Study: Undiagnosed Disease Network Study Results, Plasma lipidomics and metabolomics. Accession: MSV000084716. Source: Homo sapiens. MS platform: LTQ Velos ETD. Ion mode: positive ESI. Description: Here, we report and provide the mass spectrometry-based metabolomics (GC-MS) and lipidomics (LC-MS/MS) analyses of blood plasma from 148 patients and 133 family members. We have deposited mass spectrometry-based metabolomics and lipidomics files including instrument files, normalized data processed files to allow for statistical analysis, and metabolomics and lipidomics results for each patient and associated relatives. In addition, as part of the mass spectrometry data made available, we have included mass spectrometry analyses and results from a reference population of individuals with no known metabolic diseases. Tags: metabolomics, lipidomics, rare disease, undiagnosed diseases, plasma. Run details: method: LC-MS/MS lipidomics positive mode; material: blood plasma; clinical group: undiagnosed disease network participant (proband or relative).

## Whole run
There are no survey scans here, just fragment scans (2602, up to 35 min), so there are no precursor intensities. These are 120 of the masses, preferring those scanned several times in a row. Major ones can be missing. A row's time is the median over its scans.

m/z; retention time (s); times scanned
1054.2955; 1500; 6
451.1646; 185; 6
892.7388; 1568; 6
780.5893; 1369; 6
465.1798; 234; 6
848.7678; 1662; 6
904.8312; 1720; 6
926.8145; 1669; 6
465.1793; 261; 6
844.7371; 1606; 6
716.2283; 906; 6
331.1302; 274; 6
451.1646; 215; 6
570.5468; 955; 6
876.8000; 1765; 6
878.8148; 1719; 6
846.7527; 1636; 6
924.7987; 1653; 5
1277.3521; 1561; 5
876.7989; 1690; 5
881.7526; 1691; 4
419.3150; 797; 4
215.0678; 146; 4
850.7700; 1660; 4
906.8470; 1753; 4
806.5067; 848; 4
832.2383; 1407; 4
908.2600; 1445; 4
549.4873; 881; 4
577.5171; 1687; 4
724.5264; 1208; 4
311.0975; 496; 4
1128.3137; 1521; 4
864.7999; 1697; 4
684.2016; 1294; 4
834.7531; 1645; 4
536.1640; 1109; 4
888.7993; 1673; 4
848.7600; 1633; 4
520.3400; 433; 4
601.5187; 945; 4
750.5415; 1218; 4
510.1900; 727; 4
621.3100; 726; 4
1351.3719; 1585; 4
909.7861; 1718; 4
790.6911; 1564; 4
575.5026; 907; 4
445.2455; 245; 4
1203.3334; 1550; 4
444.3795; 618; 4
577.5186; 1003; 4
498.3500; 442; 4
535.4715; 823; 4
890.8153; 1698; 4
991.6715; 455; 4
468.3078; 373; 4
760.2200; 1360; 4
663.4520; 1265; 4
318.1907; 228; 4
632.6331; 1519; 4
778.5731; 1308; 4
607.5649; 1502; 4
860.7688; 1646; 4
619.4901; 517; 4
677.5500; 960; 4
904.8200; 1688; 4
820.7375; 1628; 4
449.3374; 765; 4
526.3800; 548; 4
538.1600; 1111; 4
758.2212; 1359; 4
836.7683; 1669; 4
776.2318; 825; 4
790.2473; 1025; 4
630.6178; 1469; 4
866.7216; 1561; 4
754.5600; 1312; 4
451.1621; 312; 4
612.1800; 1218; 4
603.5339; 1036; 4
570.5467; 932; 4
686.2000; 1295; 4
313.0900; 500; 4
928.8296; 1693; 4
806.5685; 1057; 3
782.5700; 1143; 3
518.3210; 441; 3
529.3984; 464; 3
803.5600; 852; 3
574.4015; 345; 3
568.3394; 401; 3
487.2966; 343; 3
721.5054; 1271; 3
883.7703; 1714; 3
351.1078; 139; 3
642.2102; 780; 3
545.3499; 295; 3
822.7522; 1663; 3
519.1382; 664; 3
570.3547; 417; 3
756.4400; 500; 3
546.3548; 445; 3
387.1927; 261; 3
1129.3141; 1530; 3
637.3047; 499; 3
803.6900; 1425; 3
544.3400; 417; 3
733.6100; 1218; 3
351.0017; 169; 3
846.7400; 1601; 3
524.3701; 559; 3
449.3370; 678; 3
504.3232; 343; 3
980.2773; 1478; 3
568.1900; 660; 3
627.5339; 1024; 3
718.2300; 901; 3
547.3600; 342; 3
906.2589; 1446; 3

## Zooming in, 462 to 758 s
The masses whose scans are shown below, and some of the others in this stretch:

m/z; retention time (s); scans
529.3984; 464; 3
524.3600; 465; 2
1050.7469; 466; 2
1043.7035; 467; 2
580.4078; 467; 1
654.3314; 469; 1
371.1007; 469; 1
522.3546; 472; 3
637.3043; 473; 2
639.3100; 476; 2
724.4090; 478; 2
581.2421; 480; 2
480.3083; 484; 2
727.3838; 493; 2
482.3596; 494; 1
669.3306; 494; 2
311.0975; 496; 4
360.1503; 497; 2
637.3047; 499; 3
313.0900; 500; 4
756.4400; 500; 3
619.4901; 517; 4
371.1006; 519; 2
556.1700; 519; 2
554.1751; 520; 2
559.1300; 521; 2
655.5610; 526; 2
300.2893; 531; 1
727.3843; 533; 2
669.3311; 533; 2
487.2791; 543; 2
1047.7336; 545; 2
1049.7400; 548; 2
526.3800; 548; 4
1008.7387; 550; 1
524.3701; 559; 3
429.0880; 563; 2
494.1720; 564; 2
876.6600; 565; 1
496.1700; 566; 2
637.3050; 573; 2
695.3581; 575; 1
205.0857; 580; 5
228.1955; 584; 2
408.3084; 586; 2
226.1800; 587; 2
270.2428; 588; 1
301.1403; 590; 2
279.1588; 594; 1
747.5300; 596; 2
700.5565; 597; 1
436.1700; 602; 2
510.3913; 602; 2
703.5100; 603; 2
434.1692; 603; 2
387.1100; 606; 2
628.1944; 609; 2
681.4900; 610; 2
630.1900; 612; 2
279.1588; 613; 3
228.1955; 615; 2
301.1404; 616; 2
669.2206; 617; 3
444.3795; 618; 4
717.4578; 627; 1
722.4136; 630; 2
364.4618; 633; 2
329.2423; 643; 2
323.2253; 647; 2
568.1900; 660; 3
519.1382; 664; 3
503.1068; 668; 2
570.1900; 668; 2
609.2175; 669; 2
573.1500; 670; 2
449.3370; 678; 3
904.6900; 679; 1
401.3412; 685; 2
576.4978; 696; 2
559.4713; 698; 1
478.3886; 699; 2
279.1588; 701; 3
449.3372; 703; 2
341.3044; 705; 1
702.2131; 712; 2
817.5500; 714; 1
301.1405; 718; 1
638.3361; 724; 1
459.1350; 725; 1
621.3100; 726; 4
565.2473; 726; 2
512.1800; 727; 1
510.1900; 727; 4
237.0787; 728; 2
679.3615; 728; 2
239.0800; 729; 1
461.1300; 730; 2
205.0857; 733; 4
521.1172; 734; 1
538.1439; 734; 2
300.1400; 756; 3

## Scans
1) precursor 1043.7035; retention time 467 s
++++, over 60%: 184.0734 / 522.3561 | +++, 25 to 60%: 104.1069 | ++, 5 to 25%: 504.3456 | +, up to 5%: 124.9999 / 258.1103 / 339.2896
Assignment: Composition C52H105N2O14P2+; not identified further.
Annotated peaks: m/z 184.0734 C5H15NO4P+ | m/z 104.1069 C5H14NO+

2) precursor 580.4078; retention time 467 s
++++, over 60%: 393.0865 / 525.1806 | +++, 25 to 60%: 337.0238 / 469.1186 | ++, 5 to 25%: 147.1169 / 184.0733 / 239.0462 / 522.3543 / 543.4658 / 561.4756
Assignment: Best ion formula, uncertain: C28H59N3O7P+. This scan alone may not settle the call. Some main peaks are unassigned, so the spectrum may be mixed.

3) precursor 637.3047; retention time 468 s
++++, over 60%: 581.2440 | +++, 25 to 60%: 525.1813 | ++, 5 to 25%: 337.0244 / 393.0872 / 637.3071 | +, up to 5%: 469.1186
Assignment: Best ion formula, uncertain: C33H51O8P2+. Another ion of the same compound would help confirm this.
Annotated peaks: m/z 637.3071 precursor | m/z 581.2440 C29H43O8P2+ | m/z 525.1813 C25H35O8P2+ | m/z 393.0872 C15H23O8P2+ | m/z 337.0244 C11H15O8P2+

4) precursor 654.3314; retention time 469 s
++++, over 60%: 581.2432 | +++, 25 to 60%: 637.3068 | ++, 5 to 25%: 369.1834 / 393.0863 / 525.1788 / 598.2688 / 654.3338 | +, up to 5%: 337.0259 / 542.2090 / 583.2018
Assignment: Best ion formula, uncertain: C33H54NO8P2+.
Annotated peaks: m/z 654.3338 precursor | m/z 637.3068 C33H51O8P2+ | m/z 598.2688 C29H46NO8P2+ | m/z 581.2432 C29H43O8P2+ | m/z 525.1788 C25H35O8P2+ | m/z 393.0863 C15H23O8P2+ | m/z 369.1834 C19H30O5P+
Candidates for C33H50O8P2 [M+NH4]+, with the chance of each: CC(C)(C)c1ccc(OP2(=O)OCC3(CO2)COP(=O)(Oc2ccc(C(C)(C)C)cc2C(C)(C)C)OC3)c(C(C)(C)C)c1 (33%) | not listed (67%)

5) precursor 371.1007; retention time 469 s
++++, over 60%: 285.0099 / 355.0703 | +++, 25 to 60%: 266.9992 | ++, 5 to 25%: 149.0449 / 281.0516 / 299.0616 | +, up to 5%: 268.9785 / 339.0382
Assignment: Likely siloxane background ion. This scan alone may not settle the call.

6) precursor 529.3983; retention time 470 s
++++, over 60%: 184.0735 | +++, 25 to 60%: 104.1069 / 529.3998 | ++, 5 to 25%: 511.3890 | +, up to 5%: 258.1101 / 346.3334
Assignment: Formula candidates: C32H53N2O4+, score 0.78; C25H58N2O7P+, score 0.19. Top candidate: [M+H]+ of C32H52N2O4. Assuming C32H53N2O4+: assigned product ions: 511.3890 C32H51N2O3+, 104.1069 C5H14NO+. Losses from the precursor: H2O to 511.3890.

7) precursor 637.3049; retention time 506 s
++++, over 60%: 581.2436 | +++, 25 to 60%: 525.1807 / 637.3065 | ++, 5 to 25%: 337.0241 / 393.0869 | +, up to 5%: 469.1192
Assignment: Ion C29H49O15+; neutral C29H48O15, RDBE 6; structure open.
Annotated peaks: m/z 637.3065 precursor | m/z 581.2436 C25H41O15+ | m/z 525.1807 C21H33O15+ | m/z 393.0869 C11H21O15+

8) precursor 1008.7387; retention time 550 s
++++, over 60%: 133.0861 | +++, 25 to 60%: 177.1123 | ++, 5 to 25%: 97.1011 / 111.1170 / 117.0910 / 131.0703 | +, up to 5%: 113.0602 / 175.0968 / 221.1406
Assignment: Tentatively CCCCCCCCCCCCCCCCOCCOCCOCCOCCOCCOCCOCCOCCOCCOCCOCCOCCOCCOCCOCCOCCOCCO or a related isomer (C50H102O18, [M+NH4]+).
Annotated peaks: m/z 177.1123 C8H17O4+ | m/z 175.0968 C8H15O4+ | m/z 133.0861 C6H13O3+ | m/z 131.0703 C6H11O3+ | m/z 117.0910 C6H13O2+ | m/z 111.1170 C8H15+ | m/z 97.1011 C7H13+

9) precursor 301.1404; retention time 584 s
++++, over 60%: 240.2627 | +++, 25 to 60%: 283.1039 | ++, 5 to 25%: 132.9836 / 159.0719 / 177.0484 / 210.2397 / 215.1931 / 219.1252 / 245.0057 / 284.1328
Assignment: Composition C16H22NaO4+; not identified further. Another ion of the same compound would help confirm this.

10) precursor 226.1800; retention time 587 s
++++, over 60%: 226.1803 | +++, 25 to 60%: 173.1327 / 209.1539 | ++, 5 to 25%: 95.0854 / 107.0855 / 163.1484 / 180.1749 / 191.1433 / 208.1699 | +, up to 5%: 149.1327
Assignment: Composition C13H24NO2+; not identified further.
Annotated peaks: m/z 226.1803 precursor | m/z 209.1539 C13H21O2+ | m/z 208.1699 C13H22NO+ | m/z 191.1433 C13H19O+ | m/z 180.1749 C12H22N+ | m/z 173.1327 C13H17+ | m/z 163.1484 C12H19+ | m/z 149.1327 C11H17+ | m/z 107.0855 C8H11+ | m/z 95.0854 C7H11+

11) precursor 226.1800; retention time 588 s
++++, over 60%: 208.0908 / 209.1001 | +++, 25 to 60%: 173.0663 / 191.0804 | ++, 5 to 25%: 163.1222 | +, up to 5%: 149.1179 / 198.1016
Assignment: Composition C13H24NO2+; not identified further. This scan alone may not settle the call. Some main peaks are unassigned, so the spectrum may be mixed.

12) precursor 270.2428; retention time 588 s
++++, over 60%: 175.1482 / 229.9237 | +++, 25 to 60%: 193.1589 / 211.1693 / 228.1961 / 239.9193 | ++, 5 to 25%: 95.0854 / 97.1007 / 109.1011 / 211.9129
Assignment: Best ion formula, uncertain: C16H32NO2+. This scan alone may not settle the call.
Annotated peaks: m/z 228.1961 C13H26NO2+ | m/z 211.1693 C13H23O2+ | m/z 193.1589 C13H21O+ | m/z 175.1482 C13H19+ | m/z 109.1011 C8H13+ | m/z 97.1007 C7H13+ | m/z 95.0854 C7H11+

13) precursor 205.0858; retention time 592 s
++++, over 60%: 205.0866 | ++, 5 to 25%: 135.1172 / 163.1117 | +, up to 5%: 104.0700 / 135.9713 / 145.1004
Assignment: Best ion formula, uncertain: C12H13O3+. This scan alone may not settle the call.

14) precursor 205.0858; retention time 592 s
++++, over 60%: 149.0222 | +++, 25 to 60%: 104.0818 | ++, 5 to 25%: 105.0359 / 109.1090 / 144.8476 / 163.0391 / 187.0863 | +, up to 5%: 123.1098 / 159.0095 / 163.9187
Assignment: Best ion formula, uncertain: C12H13O3+. This scan alone may not settle the call.

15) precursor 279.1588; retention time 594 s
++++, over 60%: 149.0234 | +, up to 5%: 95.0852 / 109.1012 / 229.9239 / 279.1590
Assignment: Tentatively Dibutyl phthalate, CCCCOC(=O)c1ccccc1C(=O)OCCCC or a related isomer (C16H22O4, [M+H]+). Class: Benzene and substituted derivatives.
Annotated peaks: m/z 279.1590 precursor | m/z 149.0234 C8H5O3+

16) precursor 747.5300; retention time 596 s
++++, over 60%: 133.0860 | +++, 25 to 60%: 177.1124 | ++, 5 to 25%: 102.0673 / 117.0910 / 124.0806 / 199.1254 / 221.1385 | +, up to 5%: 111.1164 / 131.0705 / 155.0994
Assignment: Fragments with one fitting formula: 133.0860 C6H13O3+, 117.0910 C6H13O2+. Commonly read as 133.0860 (polyethylene glycol unit), though other structures fit.

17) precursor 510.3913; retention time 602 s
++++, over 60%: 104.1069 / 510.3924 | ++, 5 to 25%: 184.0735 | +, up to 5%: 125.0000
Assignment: Probably LPC O-18:0, C26H56NO6P, as [M+H]+.
Annotated peaks: m/z 510.3924 precursor | m/z 184.0735 C5H15NO4P+ | m/z 104.1069 C5H14NO+

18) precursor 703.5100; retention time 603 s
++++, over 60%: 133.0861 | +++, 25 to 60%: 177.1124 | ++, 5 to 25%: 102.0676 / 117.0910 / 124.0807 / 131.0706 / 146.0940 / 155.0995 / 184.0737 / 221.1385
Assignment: Fragments with one fitting formula: 133.0861 C6H13O3+, 131.0706 C6H11O3+, 117.0910 C6H13O2+. Commonly read as 133.0861 (polyethylene glycol unit), though other structures fit.

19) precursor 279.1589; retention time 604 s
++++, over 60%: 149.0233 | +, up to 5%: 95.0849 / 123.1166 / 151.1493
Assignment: Tentatively Dibutyl phthalate, CCCCOC(=O)c1ccccc1C(=O)OCCCC or a related isomer (C16H22O4, [M+H]+).
Annotated peaks: m/z 149.0233 C8H5O3+

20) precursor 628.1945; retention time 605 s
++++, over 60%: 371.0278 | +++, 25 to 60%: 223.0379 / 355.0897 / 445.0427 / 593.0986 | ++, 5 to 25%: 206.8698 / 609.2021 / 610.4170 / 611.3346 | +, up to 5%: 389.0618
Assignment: Likely siloxane background ion. This scan alone may not settle the call.

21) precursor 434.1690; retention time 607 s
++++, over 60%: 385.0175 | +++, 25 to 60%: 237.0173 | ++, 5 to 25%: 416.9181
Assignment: Best ion formula, uncertain: C22H26F2N3O2S+. This scan alone may not settle the call. Some main peaks are unassigned, so the spectrum may be mixed.

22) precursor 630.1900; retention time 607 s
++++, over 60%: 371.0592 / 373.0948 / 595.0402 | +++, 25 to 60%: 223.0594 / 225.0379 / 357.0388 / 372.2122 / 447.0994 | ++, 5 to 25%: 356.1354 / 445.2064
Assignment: Best ion formula, uncertain: C29H37BrN5O6+. This scan alone may not settle the call.
Annotated peaks: m/z 447.0994 C17H26BrN3O6+• | m/z 445.2064 C22H29N4O6+ | m/z 372.2122 C17H30N3O6+ | m/z 371.0592 C15H20BrN2O4+ | m/z 356.1354 C17H18N5O4+ | m/z 225.0379 C8H7N3O5+• | m/z 223.0594 C11H11O5+

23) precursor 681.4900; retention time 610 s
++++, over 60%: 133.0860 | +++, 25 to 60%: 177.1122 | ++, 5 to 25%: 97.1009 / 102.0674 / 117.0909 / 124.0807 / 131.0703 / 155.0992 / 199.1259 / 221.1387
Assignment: Fragments with one fitting formula: 133.0860 C6H13O3+, 131.0703 C6H11O3+, 117.0909 C6H13O2+, 97.1009 C7H13+. Commonly read as 133.0860 (polyethylene glycol unit), though other structures fit.

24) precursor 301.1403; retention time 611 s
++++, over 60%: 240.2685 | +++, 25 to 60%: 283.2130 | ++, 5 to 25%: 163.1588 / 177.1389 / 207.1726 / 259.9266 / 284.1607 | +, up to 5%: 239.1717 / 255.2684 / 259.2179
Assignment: Best ion formula, uncertain: C16H22NaO4+. This scan alone may not settle the call. Some main peaks are unassigned, so the spectrum may be mixed.

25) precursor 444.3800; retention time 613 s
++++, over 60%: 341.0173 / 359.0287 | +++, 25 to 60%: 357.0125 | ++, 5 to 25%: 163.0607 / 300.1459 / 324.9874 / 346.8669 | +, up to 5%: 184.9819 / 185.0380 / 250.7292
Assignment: Likely siloxane background ion.

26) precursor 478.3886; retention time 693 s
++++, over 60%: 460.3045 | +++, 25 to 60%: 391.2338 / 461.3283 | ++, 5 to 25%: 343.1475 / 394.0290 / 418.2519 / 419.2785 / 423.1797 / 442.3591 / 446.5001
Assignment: Best ion formula, uncertain: C29H52NO4+. Some main peaks are unassigned, so the spectrum may be mixed.

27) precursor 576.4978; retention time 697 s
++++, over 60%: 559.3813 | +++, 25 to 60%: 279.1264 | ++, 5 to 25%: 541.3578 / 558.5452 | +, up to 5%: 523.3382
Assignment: Composition C36H66NO4+; not identified further. This scan alone may not settle the call. Some main peaks are unassigned, so the spectrum may be mixed.

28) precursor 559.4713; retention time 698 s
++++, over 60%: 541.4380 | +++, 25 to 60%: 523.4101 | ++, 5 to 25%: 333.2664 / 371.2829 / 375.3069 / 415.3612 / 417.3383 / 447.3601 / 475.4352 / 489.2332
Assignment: Best ion formula, uncertain: C36H63O4+. This scan alone may not settle the call. Some main peaks are unassigned, so the spectrum may be mixed.

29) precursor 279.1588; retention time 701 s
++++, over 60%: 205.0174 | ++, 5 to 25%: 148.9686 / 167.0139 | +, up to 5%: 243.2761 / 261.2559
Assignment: Best ion formula, uncertain: C16H23O4+. Some main peaks are unassigned, so the spectrum may be mixed.

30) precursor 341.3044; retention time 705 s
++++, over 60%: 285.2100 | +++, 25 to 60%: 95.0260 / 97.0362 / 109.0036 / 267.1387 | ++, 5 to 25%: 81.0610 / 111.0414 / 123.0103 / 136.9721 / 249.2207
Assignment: Best ion formula, uncertain: C21H41O3+. This scan alone may not settle the call. Some main peaks are unassigned, so the spectrum may be mixed.

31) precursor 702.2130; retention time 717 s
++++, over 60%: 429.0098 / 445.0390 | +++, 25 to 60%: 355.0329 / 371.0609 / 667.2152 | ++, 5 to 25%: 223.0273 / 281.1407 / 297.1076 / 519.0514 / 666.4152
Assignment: Likely siloxane background ion. This scan alone may not settle the call.

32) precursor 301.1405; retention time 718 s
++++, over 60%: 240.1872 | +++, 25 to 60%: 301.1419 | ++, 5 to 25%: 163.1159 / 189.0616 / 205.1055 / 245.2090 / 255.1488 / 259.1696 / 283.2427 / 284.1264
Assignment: Composition C16H22NaO4+; not identified further. This scan alone may not settle the call. Some main peaks are unassigned, so the spectrum may be mixed.

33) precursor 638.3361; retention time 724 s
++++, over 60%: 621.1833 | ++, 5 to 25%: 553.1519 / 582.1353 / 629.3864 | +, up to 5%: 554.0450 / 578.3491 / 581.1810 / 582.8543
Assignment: Best ion formula, uncertain: C33H54NO7P2+. Another ion of the same compound would help confirm this. Some main peaks are unassigned, so the spectrum may be mixed.

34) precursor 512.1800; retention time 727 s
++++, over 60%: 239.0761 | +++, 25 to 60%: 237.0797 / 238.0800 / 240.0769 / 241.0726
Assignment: Unassigned.

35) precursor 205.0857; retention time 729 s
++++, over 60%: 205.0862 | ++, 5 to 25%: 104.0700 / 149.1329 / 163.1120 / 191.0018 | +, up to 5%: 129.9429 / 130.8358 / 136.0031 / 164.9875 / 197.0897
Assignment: Best ion formula, uncertain: C12H13O3+. This scan alone may not settle the call.

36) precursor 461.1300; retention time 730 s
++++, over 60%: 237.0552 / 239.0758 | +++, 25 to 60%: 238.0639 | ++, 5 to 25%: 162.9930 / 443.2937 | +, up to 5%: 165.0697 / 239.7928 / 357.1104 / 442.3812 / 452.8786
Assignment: Formula candidates: C21H25N4O4S2+, score 0.50. Top candidate: [M+H]+ of C21H24N4O4S2. Assuming C21H25N4O4S2+: fragments: 357.1104 C19H21N2OS2+, 238.0639 C10H12N3O2S+, 237.0552 C15H9O3+.

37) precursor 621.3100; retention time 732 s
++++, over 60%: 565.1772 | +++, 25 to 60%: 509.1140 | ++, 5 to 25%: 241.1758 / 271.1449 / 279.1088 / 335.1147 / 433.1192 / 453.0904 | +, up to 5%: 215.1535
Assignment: Composition C33H51O7P2+; not identified further. This scan alone may not settle the call. Some main peaks are unassigned, so the spectrum may be mixed.

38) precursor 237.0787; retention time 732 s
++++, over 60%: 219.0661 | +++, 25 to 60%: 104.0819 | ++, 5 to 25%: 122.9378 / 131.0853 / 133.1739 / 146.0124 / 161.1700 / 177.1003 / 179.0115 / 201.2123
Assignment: Best ion formula, uncertain: C12H14ClN2O+.

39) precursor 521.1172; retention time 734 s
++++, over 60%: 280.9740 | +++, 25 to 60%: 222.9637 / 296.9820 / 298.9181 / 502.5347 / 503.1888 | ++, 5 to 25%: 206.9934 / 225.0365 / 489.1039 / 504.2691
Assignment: Likely siloxane background ion. This scan alone may not settle the call.

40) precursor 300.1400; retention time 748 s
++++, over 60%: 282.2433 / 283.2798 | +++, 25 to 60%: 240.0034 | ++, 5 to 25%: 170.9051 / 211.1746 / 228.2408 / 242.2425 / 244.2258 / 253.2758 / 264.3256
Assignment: Unassigned.

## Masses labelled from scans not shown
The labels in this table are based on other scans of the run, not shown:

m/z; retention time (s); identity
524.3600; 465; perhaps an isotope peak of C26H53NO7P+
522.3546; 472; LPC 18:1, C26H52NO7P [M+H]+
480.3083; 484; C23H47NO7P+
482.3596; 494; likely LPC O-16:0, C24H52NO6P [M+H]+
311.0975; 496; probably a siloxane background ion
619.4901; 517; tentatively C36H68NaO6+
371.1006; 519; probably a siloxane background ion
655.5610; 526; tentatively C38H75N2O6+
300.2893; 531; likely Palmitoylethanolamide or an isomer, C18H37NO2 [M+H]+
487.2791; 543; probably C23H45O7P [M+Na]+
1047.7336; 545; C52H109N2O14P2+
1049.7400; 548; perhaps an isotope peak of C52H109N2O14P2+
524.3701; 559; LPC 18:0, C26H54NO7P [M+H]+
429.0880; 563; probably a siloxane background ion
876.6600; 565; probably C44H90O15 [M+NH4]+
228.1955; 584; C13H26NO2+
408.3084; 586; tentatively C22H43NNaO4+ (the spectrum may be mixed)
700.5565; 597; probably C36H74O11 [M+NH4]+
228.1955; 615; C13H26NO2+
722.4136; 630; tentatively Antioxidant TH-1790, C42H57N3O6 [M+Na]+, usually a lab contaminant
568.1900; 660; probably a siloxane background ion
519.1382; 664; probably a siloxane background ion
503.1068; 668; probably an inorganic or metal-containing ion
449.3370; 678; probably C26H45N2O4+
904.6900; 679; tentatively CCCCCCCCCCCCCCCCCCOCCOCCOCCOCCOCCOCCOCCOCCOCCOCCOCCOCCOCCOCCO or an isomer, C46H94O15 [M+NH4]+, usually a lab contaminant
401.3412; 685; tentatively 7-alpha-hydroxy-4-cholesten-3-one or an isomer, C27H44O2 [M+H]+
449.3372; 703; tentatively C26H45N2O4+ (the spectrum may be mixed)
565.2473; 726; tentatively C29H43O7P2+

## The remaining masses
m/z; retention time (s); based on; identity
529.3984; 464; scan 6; no label
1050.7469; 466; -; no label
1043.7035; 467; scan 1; C52H105N2O14P2+
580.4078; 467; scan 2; tentatively C28H59N3O7P+ (the spectrum may be mixed)
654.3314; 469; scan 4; tentatively C33H54NO8P2+
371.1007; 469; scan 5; probably a siloxane background ion
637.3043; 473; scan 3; tentatively C33H51O8P2+
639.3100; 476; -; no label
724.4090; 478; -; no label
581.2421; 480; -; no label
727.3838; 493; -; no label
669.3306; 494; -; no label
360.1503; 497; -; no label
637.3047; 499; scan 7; C29H49O15+
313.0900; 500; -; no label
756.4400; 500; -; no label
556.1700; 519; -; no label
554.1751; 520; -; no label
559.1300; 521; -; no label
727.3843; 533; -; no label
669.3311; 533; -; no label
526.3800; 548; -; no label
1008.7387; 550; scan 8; tentatively CCCCCCCCCCCCCCCCOCCOCCOCCOCCOCCOCCOCCOCCOCCOCCOCCOCCOCCOCCOCCOCCOCCO or an isomer, C50H102O18 [M+NH4]+, usually a lab contaminant
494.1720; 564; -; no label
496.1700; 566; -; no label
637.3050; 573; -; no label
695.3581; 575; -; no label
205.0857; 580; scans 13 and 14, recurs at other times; tentatively C12H13O3+ (perhaps background, or a peak's tail)
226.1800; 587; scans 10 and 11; C13H24NO2+
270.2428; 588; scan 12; tentatively C16H32NO2+
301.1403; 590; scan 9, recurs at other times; probably C16H22NaO4+ (perhaps background, or a peak's tail)
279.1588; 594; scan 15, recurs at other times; tentatively Dibutyl phthalate or an isomer, C16H22O4 [M+H]+, usually a lab contaminant (perhaps background, or a peak's tail)
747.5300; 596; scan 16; no label
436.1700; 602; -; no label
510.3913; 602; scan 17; likely LPC O-18:0, C26H56NO6P [M+H]+
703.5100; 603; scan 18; no label
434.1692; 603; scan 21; tentatively C22H26F2N3O2S+ (the spectrum may be mixed)
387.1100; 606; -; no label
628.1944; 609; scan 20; probably a siloxane background ion
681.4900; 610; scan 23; no label
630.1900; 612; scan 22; tentatively C29H37BrN5O6+
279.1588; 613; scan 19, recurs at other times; tentatively Dibutyl phthalate or an isomer, C16H22O4 [M+H]+, usually a lab contaminant (perhaps background, or a peak's tail)
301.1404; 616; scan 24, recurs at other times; tentatively C16H22NaO4+ (the spectrum may be mixed) (perhaps background, or a peak's tail)
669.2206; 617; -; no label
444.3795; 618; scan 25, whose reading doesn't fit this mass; no label
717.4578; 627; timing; probably [M+NH4]+ of the molecule that gives 722.4136 (tentatively Antioxidant TH-1790), usually a lab contaminant
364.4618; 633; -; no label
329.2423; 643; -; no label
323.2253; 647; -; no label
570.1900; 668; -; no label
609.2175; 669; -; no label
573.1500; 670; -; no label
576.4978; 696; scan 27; probably C36H66NO4+ (the spectrum may be mixed)
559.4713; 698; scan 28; tentatively C36H63O4+ (the spectrum may be mixed)
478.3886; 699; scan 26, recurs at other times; tentatively C29H52NO4+ (the spectrum may be mixed) (perhaps background, or a peak's tail)
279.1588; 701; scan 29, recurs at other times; tentatively C16H23O4+ (the spectrum may be mixed) (perhaps background, or a peak's tail)
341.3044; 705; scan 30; tentatively C21H41O3+ (the spectrum may be mixed)
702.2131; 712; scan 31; probably a siloxane background ion
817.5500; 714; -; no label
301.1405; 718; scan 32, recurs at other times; probably C16H22NaO4+ (the spectrum may be mixed) (perhaps background, or a peak's tail)
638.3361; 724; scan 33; tentatively C33H54NO7P2+ (the spectrum may be mixed)
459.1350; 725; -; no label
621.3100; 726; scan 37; probably C33H51O7P2+ (the spectrum may be mixed)
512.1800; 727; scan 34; no label
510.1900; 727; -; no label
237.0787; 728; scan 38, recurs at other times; tentatively C12H14ClN2O+ (perhaps background, or a peak's tail)
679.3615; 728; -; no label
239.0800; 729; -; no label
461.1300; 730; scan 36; no label
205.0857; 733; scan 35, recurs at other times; tentatively C12H13O3+ (perhaps background, or a peak's tail)
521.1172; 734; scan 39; probably a siloxane background ion
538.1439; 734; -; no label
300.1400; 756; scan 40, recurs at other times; no label (perhaps background, or a peak's tail)

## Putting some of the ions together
- At 630 s, 2 masses probably come from one molecule, tentatively Antioxidant TH-1790 (C42H57N3O6), usually a lab contaminant: 722.4136 [M+Na]+ and 717.4578 [M+NH4]+.